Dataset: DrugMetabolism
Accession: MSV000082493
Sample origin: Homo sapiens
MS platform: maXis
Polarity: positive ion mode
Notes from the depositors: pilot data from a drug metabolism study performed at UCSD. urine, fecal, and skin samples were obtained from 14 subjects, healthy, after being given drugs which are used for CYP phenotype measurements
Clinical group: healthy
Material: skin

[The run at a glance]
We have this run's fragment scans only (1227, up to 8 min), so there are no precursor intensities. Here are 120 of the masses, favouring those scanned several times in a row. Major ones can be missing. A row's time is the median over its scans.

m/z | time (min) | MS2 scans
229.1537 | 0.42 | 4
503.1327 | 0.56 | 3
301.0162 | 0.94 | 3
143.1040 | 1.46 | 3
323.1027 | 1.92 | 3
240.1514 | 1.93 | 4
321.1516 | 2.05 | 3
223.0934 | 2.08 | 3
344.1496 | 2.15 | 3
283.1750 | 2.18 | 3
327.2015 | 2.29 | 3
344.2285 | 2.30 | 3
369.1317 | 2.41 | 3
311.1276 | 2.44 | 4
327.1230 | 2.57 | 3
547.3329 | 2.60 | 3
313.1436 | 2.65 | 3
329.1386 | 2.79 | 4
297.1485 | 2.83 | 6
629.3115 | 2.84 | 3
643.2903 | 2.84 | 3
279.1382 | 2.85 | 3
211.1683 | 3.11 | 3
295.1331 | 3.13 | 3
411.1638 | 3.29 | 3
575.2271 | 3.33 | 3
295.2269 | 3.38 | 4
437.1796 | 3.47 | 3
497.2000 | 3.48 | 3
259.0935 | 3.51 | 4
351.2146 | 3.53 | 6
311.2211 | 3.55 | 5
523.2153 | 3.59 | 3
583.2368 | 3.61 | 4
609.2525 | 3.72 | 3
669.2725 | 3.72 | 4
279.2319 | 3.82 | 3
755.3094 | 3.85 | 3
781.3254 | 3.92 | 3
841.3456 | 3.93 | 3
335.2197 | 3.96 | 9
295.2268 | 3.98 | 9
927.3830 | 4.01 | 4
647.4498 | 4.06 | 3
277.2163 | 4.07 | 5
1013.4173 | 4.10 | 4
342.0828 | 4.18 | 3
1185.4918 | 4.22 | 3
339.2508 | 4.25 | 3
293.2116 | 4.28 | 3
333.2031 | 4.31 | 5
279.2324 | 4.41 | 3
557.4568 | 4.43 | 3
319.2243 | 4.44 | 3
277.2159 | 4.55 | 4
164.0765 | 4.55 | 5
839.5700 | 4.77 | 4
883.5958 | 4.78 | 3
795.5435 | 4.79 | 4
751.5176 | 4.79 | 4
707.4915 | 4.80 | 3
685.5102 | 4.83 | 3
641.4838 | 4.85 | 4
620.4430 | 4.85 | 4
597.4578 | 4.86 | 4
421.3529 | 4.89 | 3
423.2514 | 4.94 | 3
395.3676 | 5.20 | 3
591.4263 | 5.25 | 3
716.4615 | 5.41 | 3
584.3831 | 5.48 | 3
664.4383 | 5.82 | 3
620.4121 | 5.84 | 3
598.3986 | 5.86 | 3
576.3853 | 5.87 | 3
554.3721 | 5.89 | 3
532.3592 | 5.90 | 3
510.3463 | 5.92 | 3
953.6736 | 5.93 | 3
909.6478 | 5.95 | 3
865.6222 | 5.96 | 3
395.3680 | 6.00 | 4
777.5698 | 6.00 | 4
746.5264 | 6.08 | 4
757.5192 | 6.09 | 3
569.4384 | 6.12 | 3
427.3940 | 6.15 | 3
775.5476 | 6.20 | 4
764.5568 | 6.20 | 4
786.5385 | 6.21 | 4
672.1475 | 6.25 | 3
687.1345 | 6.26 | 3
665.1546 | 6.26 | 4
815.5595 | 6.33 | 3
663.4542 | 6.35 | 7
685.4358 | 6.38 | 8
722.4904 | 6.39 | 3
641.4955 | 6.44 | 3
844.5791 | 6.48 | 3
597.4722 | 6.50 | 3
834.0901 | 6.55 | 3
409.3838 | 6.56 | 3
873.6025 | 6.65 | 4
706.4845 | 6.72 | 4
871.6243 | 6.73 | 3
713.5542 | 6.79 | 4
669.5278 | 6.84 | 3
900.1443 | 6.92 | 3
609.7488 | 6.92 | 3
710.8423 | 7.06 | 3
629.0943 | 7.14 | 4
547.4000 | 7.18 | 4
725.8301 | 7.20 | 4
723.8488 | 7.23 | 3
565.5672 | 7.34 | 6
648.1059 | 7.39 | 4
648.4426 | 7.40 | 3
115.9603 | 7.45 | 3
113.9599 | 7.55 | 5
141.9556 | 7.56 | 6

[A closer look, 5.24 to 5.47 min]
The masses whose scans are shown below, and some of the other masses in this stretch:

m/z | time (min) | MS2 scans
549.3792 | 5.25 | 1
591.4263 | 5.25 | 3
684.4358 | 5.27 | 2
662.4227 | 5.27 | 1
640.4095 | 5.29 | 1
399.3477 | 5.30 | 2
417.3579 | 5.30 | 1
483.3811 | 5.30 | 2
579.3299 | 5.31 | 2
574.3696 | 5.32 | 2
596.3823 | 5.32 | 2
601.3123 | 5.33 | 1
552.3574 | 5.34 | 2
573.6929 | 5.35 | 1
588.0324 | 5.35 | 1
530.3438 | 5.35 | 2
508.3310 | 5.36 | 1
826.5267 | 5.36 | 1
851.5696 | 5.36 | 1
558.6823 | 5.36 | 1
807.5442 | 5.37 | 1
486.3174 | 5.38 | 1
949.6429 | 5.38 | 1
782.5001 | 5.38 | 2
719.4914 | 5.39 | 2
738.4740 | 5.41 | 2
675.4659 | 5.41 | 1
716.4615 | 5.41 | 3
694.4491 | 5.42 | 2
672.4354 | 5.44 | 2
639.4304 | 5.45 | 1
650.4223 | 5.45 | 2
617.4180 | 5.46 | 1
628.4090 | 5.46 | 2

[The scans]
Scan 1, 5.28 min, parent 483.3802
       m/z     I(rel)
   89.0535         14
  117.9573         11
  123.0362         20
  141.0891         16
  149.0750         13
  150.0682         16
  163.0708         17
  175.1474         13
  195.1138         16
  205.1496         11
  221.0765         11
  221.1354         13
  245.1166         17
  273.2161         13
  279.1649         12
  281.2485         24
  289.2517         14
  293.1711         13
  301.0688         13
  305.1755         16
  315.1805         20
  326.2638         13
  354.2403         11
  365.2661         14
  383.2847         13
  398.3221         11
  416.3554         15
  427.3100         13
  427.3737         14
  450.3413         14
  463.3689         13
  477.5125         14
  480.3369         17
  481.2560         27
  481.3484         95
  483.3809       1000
Composition C30H52NaO3+; not identified further. This scan alone may not settle the call.

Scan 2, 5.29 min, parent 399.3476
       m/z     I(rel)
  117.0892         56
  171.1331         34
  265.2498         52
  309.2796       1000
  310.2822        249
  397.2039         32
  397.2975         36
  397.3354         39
[M+H]+ of C24H46O4; a weak lead is 2-(2-ethoxyethoxy)ethyl (Z)-octadec-9-enoate, CCCCCCCCC=CCCCCCCCC(=O)OCCOCCOCC or something close to it. Likely class: Fatty Acyls.

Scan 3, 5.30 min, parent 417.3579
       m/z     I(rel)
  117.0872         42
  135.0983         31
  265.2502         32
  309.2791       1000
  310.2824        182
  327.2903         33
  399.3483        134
Mass differences fit H2O to 399.3483. Best ion formula, uncertain: C24H49O5+. Another ion of the same compound would help confirm this. Some main peaks are unassigned, so the spectrum may be mixed.

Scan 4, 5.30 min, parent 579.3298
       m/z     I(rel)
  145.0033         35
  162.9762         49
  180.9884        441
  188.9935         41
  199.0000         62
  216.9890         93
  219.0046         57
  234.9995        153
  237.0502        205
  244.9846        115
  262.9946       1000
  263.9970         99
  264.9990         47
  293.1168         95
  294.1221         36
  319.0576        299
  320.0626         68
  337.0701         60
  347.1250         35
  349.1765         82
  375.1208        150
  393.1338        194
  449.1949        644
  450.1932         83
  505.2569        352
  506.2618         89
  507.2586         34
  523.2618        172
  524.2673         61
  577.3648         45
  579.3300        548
Mass differences fit C4H8 to 523.2618. Best ion formula, uncertain: C28H52O10P+.

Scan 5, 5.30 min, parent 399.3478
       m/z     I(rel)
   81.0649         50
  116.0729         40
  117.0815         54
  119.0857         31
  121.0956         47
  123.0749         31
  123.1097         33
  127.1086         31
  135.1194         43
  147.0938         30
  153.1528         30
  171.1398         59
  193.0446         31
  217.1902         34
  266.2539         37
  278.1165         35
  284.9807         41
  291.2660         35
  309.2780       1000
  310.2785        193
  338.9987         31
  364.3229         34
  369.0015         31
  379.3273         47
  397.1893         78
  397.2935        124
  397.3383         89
Best ion formula, uncertain: C24H47O4+.
Structure candidates for C24H46O4 [M+H]+, most likely first:
2-(2-ethoxyethoxy)ethyl (Z)-octadec-9-enoate, CCCCCCCCC=CCCCCCCCC(=O)OCCOCCOCC: 0.38
none of these: 0.62

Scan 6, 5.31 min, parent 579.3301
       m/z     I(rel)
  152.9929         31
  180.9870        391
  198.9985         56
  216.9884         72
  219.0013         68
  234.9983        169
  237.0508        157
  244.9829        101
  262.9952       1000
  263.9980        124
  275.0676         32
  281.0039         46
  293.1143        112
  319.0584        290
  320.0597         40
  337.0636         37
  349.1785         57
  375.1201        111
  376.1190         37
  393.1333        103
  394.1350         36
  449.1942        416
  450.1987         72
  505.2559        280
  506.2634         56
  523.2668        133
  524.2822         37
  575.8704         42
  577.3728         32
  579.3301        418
Mass differences fit C4H8 to 523.2668. Best ion formula, uncertain: C28H52O10P+. Another ion of the same compound would help confirm this.

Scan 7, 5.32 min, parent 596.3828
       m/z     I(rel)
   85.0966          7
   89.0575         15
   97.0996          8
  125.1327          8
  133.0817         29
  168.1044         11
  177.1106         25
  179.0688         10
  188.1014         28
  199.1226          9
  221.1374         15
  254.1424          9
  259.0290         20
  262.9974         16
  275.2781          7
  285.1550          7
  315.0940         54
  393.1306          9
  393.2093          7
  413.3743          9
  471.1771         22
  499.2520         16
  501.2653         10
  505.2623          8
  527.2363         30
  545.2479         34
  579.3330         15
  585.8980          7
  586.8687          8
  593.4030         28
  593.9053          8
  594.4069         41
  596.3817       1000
Fragments with one fitting formula: 125.1327 C9H17+, 97.0996 C7H13+. Formula: undetermined. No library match.

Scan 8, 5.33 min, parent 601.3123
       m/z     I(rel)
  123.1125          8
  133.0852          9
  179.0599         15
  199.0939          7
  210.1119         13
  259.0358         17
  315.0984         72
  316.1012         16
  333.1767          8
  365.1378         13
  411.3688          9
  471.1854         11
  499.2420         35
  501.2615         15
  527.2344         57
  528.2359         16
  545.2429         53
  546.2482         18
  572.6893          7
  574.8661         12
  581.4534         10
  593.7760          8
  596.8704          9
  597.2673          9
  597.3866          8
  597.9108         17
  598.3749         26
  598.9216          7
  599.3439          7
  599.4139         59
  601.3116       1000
C28H51NaO10P+; most likely C28H51O10P as [M+Na]+. No structure assigned. This scan alone may not settle the call.

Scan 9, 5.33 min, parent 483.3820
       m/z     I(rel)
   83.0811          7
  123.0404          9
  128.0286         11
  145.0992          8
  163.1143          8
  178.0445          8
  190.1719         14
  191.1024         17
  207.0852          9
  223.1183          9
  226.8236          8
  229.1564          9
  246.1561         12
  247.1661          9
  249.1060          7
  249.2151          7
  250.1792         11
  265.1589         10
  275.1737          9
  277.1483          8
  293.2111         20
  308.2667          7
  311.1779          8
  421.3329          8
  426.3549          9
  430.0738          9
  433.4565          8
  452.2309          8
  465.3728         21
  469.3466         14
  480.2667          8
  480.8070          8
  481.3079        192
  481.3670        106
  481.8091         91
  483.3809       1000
Mass differences fit H2O to 465.3728. Best ion formula, uncertain: C30H52NaO3+. This scan alone may not settle the call.

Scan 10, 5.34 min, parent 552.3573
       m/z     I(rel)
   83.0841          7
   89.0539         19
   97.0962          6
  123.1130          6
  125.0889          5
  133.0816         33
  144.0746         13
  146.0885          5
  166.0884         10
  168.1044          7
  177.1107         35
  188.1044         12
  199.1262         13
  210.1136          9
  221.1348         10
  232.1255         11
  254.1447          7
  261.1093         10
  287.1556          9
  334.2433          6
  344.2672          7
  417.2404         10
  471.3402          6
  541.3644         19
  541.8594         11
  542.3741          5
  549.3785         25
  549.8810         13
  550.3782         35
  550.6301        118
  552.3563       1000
Fragments with one fitting formula: 144.0746 C5H10N3O2+, 83.0841 C6H11+. Formula: undetermined. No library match.

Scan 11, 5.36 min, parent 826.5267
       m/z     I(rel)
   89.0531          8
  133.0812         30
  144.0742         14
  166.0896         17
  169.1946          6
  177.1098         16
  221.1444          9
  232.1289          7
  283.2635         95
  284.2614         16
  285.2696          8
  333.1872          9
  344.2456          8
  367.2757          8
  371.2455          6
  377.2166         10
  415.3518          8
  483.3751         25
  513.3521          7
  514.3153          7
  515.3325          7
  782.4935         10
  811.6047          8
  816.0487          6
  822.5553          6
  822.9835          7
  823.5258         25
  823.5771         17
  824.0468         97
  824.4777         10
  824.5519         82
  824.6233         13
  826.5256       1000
Best ion formula, uncertain: C46H78NNaO8P+. Another ion of the same compound would help confirm this.

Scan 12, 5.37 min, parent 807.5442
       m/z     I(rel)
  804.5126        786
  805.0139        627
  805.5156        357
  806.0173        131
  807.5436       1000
Best ion formula, uncertain: C40H80NaO14+.

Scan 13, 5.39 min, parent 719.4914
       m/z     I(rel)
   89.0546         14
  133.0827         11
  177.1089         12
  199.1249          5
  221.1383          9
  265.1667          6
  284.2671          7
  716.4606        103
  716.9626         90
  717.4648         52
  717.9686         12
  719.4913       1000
Best ion formula, uncertain: C36H72NaO12+.

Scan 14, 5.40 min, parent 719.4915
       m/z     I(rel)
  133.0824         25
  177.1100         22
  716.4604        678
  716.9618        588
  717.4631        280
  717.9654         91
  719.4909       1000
Best ion formula, uncertain: C36H72NaO12+. Some main peaks are unassigned, so the spectrum may be mixed.

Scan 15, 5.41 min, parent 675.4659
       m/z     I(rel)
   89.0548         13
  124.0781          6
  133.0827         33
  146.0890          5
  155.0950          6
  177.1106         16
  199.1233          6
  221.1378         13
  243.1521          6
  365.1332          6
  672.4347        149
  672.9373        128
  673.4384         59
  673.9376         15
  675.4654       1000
Peaks explained: 221.1378 C10H21O5+, 177.1106 C8H17O4+. Best ion formula, uncertain: C34H68NaO11+.

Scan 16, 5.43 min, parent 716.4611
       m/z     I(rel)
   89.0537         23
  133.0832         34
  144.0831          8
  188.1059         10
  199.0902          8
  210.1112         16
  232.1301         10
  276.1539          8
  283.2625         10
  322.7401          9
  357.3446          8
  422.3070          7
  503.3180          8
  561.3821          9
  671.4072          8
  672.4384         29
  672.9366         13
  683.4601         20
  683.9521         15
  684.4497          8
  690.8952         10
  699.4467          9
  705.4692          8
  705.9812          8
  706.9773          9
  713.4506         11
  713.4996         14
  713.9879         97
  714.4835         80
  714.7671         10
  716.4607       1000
Best ion formula, uncertain: C34H70NO12S+. This scan alone may not settle the call.

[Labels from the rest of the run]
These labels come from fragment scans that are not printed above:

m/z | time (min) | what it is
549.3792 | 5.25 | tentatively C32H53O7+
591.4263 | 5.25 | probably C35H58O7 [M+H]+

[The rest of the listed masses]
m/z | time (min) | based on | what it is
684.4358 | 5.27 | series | likely a PEG-type polymer or detergent, in a series 44.026 Da apart in neutral mass
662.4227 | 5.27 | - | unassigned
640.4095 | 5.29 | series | likely a PEG-type polymer or detergent, in a series 44.026 Da apart in neutral mass
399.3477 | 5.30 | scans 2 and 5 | tentatively 2-(2-ethoxyethoxy)ethyl (Z)-octadec-9-enoate or an isomer, C24H46O4 [M+H]+, usually a lab contaminant
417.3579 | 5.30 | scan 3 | tentatively C24H49O5+ (the spectrum may be mixed)
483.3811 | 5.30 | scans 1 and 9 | probably C30H52NaO3+
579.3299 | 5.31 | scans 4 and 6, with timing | probably [M+H]+ of the molecule that gives 601.3123 (C28H51O10P)
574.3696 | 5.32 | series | likely a PEG-type polymer or detergent, in a series 44.026 Da apart in neutral mass
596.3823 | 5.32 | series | likely a PEG-type polymer or detergent, in a series 44.026 Da apart in neutral mass
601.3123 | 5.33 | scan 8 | probably C28H51O10P [M+Na]+
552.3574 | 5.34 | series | likely a PEG-type polymer or detergent, in a series 44.026 Da apart in neutral mass
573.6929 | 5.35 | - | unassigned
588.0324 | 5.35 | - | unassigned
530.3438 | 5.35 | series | likely a PEG-type polymer or detergent, in a series 44.026 Da apart in neutral mass
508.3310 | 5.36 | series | likely a PEG-type polymer or detergent, in a series 44.026 Da apart in neutral mass
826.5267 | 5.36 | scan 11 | tentatively C46H78NNaO8P+, in a PEG-type series, so probably a contaminant
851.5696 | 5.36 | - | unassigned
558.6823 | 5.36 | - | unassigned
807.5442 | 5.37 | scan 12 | tentatively C40H80NaO14+
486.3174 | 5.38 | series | likely a PEG-type polymer or detergent, in a series 44.026 Da apart in neutral mass
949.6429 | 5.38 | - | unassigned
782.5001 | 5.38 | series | likely a PEG-type polymer or detergent, in a series 44.026 Da apart in neutral mass
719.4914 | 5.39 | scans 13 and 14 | tentatively C36H72NaO12+
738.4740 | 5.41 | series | likely a PEG-type polymer or detergent, in a series 44.026 Da apart in neutral mass
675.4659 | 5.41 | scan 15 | tentatively C34H68NaO11+
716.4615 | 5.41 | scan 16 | tentatively C34H70NO12S+, in a PEG-type series, so probably a contaminant
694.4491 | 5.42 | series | likely a PEG-type polymer or detergent, in a series 44.026 Da apart in neutral mass
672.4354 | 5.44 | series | likely a PEG-type polymer or detergent, in a series 44.026 Da apart in neutral mass
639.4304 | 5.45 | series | likely a PEG-type polymer or detergent, in a series 44.026 Da apart in neutral mass
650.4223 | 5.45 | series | likely a PEG-type polymer or detergent, in a series 44.026 Da apart in neutral mass
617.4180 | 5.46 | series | likely a PEG-type polymer or detergent, in a series 44.026 Da apart in neutral mass
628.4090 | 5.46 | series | likely a PEG-type polymer or detergent, in a series 44.026 Da apart in neutral mass

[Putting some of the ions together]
- At 5.33 min, 2 masses probably come from one molecule, C28H51O10P: 601.3123 [M+Na]+ and 579.3299 [M+H]+.